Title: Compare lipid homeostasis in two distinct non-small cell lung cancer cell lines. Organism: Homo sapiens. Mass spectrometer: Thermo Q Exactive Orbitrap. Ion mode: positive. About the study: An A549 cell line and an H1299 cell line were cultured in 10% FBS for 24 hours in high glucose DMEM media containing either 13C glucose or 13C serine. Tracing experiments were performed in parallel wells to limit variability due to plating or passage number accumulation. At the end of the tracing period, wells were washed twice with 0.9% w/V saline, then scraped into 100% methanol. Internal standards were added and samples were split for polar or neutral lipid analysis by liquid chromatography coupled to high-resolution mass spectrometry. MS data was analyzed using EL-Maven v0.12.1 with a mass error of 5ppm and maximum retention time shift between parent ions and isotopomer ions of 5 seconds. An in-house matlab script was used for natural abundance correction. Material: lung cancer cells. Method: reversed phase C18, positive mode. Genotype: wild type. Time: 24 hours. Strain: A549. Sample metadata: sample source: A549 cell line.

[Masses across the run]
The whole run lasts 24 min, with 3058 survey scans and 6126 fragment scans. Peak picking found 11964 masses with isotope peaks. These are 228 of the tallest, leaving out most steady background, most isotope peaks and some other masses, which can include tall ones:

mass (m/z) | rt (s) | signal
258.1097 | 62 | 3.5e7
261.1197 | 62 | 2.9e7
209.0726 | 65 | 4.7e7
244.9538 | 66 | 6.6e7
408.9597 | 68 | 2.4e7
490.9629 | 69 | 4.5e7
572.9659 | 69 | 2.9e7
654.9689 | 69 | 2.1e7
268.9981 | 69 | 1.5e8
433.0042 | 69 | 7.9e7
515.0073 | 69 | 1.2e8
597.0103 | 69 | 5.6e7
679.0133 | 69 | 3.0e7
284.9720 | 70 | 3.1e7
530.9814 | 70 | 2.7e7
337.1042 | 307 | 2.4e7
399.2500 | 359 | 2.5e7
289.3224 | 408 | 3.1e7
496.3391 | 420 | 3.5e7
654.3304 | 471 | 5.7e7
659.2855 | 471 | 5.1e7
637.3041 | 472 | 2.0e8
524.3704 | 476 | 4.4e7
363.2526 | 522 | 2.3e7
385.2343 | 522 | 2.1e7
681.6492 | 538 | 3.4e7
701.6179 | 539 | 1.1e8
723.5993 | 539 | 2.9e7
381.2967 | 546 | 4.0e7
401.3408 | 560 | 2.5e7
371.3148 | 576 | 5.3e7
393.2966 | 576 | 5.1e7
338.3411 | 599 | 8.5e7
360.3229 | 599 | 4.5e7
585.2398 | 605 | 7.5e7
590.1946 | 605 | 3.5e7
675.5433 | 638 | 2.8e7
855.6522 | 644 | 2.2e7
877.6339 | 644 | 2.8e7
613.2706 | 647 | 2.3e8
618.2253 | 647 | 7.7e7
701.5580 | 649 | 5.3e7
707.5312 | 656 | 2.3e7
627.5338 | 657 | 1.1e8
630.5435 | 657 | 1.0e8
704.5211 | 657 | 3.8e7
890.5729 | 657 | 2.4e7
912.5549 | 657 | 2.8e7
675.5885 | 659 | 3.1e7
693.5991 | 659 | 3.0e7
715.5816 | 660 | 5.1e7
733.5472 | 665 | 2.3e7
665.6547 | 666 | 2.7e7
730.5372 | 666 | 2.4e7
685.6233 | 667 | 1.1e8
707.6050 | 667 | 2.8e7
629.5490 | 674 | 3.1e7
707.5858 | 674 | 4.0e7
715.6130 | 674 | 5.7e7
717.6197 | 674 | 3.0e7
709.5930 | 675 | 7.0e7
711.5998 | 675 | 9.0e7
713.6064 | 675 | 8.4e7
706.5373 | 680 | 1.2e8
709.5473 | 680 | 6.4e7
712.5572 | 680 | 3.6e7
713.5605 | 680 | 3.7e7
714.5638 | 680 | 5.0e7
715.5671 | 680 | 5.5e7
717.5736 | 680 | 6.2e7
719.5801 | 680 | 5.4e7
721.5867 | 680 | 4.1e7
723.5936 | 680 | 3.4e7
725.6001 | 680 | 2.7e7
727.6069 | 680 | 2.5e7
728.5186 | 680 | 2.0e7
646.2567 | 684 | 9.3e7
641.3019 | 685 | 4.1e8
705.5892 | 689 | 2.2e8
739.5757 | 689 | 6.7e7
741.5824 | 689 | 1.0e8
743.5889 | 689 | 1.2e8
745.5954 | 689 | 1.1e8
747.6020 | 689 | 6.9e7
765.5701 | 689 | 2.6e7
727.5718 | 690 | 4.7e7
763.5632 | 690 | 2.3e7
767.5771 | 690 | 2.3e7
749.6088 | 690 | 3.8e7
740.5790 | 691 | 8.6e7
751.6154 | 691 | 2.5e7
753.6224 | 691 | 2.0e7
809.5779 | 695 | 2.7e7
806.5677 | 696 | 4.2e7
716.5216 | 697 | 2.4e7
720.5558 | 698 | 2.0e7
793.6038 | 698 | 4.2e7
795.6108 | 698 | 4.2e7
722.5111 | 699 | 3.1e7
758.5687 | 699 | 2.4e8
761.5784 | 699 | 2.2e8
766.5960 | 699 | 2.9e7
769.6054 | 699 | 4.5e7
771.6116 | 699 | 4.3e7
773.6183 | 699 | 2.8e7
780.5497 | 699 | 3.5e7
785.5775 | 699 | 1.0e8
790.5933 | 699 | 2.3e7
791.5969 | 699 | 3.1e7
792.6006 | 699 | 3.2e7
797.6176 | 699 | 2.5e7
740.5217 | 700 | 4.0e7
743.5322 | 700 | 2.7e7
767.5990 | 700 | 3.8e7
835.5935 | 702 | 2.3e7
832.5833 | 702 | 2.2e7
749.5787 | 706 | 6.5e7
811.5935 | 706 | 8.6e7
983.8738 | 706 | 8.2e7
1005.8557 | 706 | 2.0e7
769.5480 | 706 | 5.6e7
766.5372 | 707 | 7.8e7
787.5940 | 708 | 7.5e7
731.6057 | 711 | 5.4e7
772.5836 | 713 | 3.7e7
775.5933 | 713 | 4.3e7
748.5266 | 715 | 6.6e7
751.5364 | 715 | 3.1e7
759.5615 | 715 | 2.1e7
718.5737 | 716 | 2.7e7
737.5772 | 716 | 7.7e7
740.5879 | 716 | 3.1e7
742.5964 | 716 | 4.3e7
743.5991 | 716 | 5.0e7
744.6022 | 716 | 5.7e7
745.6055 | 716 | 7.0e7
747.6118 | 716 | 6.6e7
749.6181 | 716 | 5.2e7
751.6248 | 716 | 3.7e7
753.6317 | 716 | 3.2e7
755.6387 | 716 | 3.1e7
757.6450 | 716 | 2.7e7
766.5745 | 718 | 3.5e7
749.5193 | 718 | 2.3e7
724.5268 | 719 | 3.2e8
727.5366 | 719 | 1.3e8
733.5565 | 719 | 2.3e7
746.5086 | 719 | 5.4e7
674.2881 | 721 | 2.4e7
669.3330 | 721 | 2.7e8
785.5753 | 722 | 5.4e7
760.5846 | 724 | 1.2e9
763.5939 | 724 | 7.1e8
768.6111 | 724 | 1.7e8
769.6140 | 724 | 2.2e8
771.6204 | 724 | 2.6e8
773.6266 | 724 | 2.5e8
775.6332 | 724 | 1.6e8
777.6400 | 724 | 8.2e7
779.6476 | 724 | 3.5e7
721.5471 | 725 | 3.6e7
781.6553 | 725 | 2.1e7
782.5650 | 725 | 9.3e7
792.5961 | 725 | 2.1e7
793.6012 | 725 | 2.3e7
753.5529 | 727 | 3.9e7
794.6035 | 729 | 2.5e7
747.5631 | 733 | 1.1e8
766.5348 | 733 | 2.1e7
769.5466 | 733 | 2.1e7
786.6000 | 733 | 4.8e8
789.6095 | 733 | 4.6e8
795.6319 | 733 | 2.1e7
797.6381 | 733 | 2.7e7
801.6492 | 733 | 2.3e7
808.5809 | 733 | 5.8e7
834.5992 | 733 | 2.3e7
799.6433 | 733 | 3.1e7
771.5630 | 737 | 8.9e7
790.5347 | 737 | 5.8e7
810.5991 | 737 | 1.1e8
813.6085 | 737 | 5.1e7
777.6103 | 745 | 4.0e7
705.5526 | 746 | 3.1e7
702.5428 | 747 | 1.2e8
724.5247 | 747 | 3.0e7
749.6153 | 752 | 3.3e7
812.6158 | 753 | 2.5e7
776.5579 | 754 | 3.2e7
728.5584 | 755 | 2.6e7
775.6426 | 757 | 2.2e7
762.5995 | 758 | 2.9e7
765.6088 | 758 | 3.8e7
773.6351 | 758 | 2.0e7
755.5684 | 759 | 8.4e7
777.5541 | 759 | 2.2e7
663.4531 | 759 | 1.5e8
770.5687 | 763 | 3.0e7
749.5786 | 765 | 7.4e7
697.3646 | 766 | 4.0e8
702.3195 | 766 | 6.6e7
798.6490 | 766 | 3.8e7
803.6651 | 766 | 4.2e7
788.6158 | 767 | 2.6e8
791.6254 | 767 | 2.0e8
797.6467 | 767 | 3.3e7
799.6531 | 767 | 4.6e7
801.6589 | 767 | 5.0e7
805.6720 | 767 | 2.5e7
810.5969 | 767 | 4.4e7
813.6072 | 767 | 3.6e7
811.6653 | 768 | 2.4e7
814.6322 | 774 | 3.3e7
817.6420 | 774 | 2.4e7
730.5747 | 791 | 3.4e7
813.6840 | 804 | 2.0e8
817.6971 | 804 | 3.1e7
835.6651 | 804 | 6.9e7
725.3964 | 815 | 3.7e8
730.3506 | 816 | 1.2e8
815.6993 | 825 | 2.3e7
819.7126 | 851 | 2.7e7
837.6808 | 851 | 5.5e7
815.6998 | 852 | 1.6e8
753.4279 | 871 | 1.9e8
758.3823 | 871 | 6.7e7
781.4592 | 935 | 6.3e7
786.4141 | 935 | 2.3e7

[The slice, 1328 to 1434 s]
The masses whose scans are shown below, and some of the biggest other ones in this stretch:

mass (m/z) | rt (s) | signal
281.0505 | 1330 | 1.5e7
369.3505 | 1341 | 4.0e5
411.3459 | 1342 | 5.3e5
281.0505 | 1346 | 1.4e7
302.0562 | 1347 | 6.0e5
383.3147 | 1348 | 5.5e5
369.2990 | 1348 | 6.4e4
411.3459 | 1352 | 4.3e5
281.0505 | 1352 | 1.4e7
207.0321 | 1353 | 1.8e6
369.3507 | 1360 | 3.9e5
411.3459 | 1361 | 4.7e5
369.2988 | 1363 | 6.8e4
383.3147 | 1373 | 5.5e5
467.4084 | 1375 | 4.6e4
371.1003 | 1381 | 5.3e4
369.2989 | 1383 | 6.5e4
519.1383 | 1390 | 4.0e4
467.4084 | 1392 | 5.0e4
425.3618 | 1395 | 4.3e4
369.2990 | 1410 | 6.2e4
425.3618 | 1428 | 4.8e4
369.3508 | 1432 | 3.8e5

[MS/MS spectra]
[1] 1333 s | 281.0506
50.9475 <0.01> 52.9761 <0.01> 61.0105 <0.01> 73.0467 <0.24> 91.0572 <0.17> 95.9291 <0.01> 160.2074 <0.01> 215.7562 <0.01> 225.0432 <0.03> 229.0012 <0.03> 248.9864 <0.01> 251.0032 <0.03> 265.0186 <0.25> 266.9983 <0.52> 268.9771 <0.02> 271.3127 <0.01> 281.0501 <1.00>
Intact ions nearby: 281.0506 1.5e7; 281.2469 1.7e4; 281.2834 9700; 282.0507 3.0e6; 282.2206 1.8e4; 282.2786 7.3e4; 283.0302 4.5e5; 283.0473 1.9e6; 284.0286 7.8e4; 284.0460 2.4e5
Reads as siloxane background ion. Confidence 0.95.

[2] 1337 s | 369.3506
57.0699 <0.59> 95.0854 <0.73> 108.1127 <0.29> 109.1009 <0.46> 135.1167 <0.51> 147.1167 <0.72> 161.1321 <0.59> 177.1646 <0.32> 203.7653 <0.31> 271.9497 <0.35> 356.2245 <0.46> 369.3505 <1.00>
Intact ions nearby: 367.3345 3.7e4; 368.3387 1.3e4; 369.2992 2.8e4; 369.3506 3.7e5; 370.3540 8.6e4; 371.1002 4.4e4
Best ion formula, uncertain: C27H45+. Confidence 0.65.
Chance of each structure:
- 0.11 9,10-seco-5,7,10(19)-cholestatriene, C=C1CCCCC1=CC=C1CCCC2(C)C1CCC2C(C)CCCC(C)C as [M+H]+
- 0.05 Cholesterol, CC(C)CCCC(C)C1CCC2C3CC=C4CC(O)CCC4(C)C3CCC12C as [M+H-H2O]+
- 0.04 5alpha-cholest-7-en-3beta-ol, CC(C)CCCC(C)C1CCC2C3=CCC4CC(O)CCC4(C)C3CCC21C as [M+H-H2O]+
- 0.80 none of these
Annotated peaks:
- 57.0699 C4H9+
- 95.0854 C7H11+
- 109.1009 C8H13+
- 135.1167 C10H15+
- 147.1167 C11H15+
- 161.1321 C12H17+
- 369.3505 C27H45+ (precursor)

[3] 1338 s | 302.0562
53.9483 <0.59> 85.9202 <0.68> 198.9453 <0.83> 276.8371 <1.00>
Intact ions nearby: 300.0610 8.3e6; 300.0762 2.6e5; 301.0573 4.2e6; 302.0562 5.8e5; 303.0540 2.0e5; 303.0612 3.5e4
Reads as inorganic or metal-containing ion. Confidence 0.65.

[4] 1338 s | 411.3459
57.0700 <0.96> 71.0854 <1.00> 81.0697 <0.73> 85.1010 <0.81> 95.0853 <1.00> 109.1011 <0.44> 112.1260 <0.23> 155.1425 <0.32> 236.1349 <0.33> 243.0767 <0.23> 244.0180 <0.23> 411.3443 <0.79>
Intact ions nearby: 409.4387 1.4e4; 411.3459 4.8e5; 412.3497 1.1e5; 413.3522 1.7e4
Best ion formula, uncertain: C25H47O4+.
Annotated peaks:
- 57.0700 C4H9+
- 71.0854 C5H11+
- 81.0697 C6H9+
- 85.1010 C6H13+
- 95.0853 C7H11+
- 109.1011 C8H13+
- 155.1425 C10H19O+
- 411.3443 C25H47O4+ (precursor)

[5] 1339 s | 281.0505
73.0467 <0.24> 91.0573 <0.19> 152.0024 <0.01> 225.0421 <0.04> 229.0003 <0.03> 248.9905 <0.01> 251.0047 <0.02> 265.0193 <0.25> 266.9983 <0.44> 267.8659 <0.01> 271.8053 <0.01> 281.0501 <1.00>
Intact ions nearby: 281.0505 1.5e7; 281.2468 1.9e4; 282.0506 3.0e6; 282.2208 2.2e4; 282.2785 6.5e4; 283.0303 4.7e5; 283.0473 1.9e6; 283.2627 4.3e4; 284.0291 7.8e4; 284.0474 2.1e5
Reads as siloxane background ion. Confidence 0.95.

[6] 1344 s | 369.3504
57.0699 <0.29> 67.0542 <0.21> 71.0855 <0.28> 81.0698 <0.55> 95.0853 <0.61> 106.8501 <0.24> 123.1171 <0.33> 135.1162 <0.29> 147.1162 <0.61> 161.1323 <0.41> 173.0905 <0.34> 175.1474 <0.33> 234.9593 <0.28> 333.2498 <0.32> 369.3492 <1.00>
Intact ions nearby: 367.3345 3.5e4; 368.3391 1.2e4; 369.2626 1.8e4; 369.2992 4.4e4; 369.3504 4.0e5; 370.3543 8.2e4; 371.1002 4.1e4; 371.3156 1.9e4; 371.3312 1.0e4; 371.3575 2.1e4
Tentatively 5-beta-cholestan-3-beta,6-beta-diol, CC(C)CCCC(C)C1CCC2C3CC(O)C4CC(O)CCC4(C)C3CCC12C or a related isomer (C27H48O2, [M+H-2H2O]+). Confidence 0.64. Class: Steroids and steroid derivatives.
Annotated peaks:
- 57.0699 C4H9+
- 67.0542 C5H7+
- 71.0855 C5H11+
- 81.0698 C6H9+
- 95.0853 C7H11+
- 123.1171 C9H15+
- 135.1162 C10H15+
- 147.1162 C11H15+
- 161.1323 C12H17+
- 175.1474 C13H19+ (loss of C14H26)
- 369.3492 C27H45+ (precursor)

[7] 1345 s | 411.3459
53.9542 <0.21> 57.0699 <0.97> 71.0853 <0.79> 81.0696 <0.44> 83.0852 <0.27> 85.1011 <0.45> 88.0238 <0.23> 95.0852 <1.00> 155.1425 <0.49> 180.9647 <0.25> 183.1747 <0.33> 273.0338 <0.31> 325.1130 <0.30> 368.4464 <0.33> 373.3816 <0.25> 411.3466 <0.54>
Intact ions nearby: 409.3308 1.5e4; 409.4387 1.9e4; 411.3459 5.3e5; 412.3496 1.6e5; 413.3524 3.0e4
Best ion formula, uncertain: C25H47O4+.
Annotated peaks:
- 57.0699 C4H9+
- 71.0853 C5H11+
- 81.0696 C6H9+
- 83.0852 C6H11+
- 85.1011 C6H13+
- 95.0852 C7H11+
- 155.1425 C10H19O+
- 183.1747 C12H23O+
- 411.3466 C25H47O4+ (precursor)

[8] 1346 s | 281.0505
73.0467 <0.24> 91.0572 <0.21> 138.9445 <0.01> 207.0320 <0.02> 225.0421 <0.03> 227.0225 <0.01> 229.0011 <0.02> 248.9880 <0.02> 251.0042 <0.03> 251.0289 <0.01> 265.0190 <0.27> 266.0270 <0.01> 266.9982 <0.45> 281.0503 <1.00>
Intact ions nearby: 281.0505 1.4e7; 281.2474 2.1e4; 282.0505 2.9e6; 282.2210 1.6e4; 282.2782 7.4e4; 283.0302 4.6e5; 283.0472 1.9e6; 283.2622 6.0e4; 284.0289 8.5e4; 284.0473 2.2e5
Reads as siloxane background ion. Confidence 0.95.

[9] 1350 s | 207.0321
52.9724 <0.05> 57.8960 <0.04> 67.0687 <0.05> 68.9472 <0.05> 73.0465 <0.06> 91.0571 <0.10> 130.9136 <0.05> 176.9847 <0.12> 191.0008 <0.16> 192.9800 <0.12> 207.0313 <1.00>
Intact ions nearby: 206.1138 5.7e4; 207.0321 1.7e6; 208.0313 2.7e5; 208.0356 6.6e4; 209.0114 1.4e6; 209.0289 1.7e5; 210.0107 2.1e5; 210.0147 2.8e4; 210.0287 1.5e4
Reads as metal adduct ion. Confidence 0.51.

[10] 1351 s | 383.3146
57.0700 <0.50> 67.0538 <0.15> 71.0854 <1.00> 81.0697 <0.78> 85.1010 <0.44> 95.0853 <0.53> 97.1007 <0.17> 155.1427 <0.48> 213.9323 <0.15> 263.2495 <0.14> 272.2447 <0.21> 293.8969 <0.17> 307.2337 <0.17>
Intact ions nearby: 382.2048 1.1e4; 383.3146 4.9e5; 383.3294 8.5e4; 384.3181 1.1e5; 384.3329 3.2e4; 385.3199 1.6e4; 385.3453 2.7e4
Formula candidates: C23H43O4+ 0.84. The first would be C23H42O4 as [M+H]+. Under C23H43O4+: assigned ions: 155.1427 C10H19O+, 97.1007 C7H13+, 95.0853 C7H11+, 85.1010 C6H13+, 81.0697 C6H9+, 71.0854 C5H11+, 67.0538 C5H7+, 57.0700 C4H9+. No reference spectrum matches.

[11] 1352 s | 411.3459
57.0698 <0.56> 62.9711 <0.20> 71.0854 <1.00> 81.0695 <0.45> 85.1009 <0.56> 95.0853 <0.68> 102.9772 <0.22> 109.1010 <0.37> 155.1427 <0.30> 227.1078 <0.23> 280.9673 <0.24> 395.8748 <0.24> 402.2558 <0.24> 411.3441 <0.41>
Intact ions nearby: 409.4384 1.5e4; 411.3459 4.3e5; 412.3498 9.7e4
Best ion formula, uncertain: C25H47O4+.
Annotated peaks:
- 57.0698 C4H9+
- 71.0854 C5H11+
- 81.0695 C6H9+
- 85.1009 C6H13+
- 95.0853 C7H11+
- 109.1010 C8H13+
- 155.1427 C10H19O+
- 411.3441 C25H47O4+ (precursor)

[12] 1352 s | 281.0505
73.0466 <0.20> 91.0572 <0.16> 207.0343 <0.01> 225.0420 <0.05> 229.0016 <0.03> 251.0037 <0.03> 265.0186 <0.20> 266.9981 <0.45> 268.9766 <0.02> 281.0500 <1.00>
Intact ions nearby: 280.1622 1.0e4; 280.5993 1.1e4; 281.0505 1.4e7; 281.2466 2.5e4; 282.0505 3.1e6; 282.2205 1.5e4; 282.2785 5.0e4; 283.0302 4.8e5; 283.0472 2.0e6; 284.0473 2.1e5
Reads as siloxane background ion. Confidence 0.95.

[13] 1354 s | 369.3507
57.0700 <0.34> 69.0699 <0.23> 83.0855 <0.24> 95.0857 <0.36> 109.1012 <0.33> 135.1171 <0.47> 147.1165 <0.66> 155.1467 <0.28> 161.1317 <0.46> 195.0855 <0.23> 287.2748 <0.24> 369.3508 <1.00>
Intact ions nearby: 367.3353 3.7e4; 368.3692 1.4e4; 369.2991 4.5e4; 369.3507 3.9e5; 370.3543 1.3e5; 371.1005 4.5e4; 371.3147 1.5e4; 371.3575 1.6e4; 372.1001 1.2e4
Tentatively 5-beta-cholestan-3-beta,6-beta-diol, CC(C)CCCC(C)C1CCC2C3CC(O)C4CC(O)CCC4(C)C3CCC12C or a related isomer (C27H48O2, [M+H-2H2O]+). Confidence 0.64. Class: Steroids and steroid derivatives.
Annotated peaks:
- 57.0700 C4H9+
- 69.0699 C5H9+
- 83.0855 C6H11+
- 95.0857 C7H11+
- 109.1012 C8H13+
- 135.1171 C10H15+
- 147.1165 C11H15+
- 161.1317 C12H17+
- 369.3508 C27H45+ (precursor)

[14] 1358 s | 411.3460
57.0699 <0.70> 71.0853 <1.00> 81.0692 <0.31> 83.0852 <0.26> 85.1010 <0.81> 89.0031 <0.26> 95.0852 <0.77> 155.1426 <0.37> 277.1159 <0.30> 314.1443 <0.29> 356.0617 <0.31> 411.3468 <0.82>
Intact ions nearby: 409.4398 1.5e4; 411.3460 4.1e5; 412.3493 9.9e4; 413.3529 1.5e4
Best ion formula, uncertain: C25H47O4+.
Annotated peaks:
- 57.0699 C4H9+
- 71.0853 C5H11+
- 81.0692 C6H9+
- 83.0852 C6H11+
- 85.1010 C6H13+
- 95.0852 C7H11+
- 155.1426 C10H19O+
- 411.3468 C25H47O4+ (precursor)

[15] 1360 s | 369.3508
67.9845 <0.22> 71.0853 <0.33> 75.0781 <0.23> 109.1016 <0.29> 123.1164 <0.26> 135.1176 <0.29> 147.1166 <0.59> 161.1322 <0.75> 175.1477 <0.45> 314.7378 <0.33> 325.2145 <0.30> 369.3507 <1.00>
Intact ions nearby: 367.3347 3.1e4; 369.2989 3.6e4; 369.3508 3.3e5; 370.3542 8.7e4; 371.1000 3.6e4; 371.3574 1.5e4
Best ion formula, uncertain: C27H45+. Confidence 0.82.
Chance of each structure:
- 0.22 CC(C)CCCC(C)C1CCC2C3C=CC4=CCCCC4(C)C3CCC12C as [M+H]+
- 0.18 9,10-seco-5,7,10(19)-cholestatriene, C=C1CCCCC1=CC=C1CCCC2(C)C1CCC2C(C)CCCC(C)C as [M+H]+
- 0.07 Cholesterol, CC(C)CCCC(C)C1CCC2C3CC=C4CC(O)CCC4(C)C3CCC12C as [M+H-H2O]+
- 0.05 C=C(CCCC(C)C)C1CCC2C3CC=C4CCCCC4(C)C3CCC12C as [M+H]+
- 0.04 CC(C)CCCC(C)C1C(O)CC2C3CC=C4CCCCC4(C)C3CCC21C as [M+H-H2O]+
- 0.44 none of these
Annotated peaks:
- 71.0853 C5H11+
- 109.1016 C8H13+
- 123.1164 C9H15+
- 147.1166 C11H15+
- 161.1322 C12H17+
- 175.1477 C13H19+ (loss of C14H26)
- 369.3507 C27H45+ (precursor)

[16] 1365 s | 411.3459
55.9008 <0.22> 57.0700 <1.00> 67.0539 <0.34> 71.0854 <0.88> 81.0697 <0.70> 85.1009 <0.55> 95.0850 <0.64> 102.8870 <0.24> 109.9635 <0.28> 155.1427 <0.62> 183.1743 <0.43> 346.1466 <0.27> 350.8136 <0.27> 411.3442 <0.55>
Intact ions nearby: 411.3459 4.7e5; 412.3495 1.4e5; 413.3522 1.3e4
Best ion formula, uncertain: C25H47O4+.
Annotated peaks:
- 57.0700 C4H9+
- 67.0539 C5H7+
- 71.0854 C5H11+
- 81.0697 C6H9+
- 85.1009 C6H13+
- 95.0850 C7H11+
- 155.1427 C10H19O+
- 183.1743 C12H23O+
- 411.3442 C25H47O4+ (precursor)

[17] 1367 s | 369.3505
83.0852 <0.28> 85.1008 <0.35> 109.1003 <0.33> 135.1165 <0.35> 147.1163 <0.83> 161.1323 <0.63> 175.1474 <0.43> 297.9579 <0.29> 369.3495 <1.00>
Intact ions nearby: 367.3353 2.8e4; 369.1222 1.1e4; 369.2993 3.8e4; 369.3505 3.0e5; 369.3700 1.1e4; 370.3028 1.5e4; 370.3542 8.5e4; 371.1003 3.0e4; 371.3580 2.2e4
Tentatively Cholesterol, CC(C)CCCC(C)C1CCC2C3CC=C4CC(O)CCC4(C)C3CCC12C or a related isomer (C27H46O, [M+H-H2O]+). Confidence 0.53. Class: Steroids and steroid derivatives.
Chance of each structure:
- 0.15 Cholesterol, CC(C)CCCC(C)C1CCC2C3CC=C4CC(O)CCC4(C)C3CCC12C as [M+H-H2O]+
- 0.03 CC(C)=CCCC(C)C1CCC2C3CC=C4CCCCC4(C)C3CCC12C as [M+H]+
- 0.82 none of these
Annotated peaks:
- 83.0852 C6H11+
- 85.1008 C6H13+
- 109.1003 C8H13+
- 135.1165 C10H15+
- 147.1163 C11H15+
- 161.1323 C12H17+
- 175.1474 C13H19+ (loss of C14H26)
- 369.3495 C27H45+ (precursor)

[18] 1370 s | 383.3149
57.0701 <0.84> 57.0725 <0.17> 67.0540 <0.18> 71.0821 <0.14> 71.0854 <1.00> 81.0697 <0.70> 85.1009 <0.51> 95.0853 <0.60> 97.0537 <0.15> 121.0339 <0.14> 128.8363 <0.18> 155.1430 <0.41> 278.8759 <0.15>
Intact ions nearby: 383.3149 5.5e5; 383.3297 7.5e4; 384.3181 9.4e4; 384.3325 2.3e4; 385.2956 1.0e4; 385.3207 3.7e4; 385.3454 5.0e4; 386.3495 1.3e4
The ion is C23H43O4+. Confidence 0.95.
Annotated peaks:
- 57.0701 C4H9+
- 67.0540 C5H7+
- 71.0854 C5H11+
- 81.0697 C6H9+
- 85.1009 C6H13+
- 95.0853 C7H11+
- 155.1430 C10H19O+

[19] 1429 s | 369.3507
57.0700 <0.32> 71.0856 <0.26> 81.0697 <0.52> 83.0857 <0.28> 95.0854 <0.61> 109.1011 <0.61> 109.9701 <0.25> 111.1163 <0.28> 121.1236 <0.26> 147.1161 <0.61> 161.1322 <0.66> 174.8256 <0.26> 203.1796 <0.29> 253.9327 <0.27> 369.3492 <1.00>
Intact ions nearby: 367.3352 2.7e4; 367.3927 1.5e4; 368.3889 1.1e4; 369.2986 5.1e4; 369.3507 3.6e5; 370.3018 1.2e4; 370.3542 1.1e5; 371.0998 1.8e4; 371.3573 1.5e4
The ion is C27H45+. Confidence 0.98. Class: Steroids and steroid derivatives.
Chance of each structure:
- 0.27 Cholesterol, CC(C)CCCC(C)C1CCC2C3CC=C4CC(O)CCC4(C)C3CCC12C as [M+H-H2O]+
- 0.09 5-beta-cholestan-3-beta,6-beta-diol, CC(C)CCCC(C)C1CCC2C3CC(O)C4CC(O)CCC4(C)C3CCC12C as [M+H-2H2O]+
- 0.07 5beta-cholestane-3alpha,7alpha-diol, CC(C)CCCC(C)C1CCC2C3C(O)CC4CC(O)CCC4(C)C3CCC12C as [M+H-2H2O]+
- 0.03 5alpha-Hydroxycholesterol, CC(C)CCCC(C)C1CCC2C3CCC4(O)CC(O)CCC4(C)C3CCC12C as [M+H-2H2O]+
- 0.54 none of these
Annotated peaks:
- 57.0700 C4H9+
- 71.0856 C5H11+
- 81.0697 C6H9+
- 83.0857 C6H11+
- 95.0854 C7H11+
- 109.1011 C8H13+
- 111.1163 C8H15+
- 147.1161 C11H15+
- 161.1322 C12H17+
- 203.1796 C15H23+ (loss of C12H22)
- 369.3492 C27H45+ (precursor)

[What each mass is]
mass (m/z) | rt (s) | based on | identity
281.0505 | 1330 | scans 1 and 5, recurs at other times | probably a siloxane background ion (perhaps background, or a peak's tail)
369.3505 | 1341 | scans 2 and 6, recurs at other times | tentatively 5-beta-cholestan-3-beta,6-beta-diol or an isomer, C27H48O2 [M+H-2H2O]+ (perhaps background, or a peak's tail)
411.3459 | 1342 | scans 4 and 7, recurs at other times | tentatively C25H47O4+ (perhaps background, or a peak's tail)
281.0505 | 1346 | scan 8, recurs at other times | probably a siloxane background ion (perhaps background, or a peak's tail)
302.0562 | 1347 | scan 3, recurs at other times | probably an inorganic or metal-containing ion (perhaps background, or a peak's tail)
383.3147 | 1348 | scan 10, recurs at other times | unknown (perhaps background, or a peak's tail)
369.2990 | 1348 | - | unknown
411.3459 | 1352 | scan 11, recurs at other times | tentatively C25H47O4+ (perhaps background, or a peak's tail)
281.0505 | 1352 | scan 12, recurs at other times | probably a siloxane background ion (perhaps background, or a peak's tail)
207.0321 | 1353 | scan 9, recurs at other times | probably a metal adduct ion (perhaps background, or a peak's tail)
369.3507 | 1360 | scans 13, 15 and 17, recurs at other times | tentatively 5-beta-cholestan-3-beta,6-beta-diol or an isomer, C27H48O2 [M+H-2H2O]+ (perhaps background, or a peak's tail)
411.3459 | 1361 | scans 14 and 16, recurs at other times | tentatively C25H47O4+ (perhaps background, or a peak's tail)
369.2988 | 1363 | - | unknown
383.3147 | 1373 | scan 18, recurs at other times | C23H43O4+ (perhaps background, or a peak's tail)
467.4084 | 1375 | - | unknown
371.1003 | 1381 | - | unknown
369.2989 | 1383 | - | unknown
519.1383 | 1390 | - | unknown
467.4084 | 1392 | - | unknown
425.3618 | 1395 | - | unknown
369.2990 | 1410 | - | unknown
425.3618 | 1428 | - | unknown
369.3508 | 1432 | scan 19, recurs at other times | C27H45+ (perhaps background, or a peak's tail)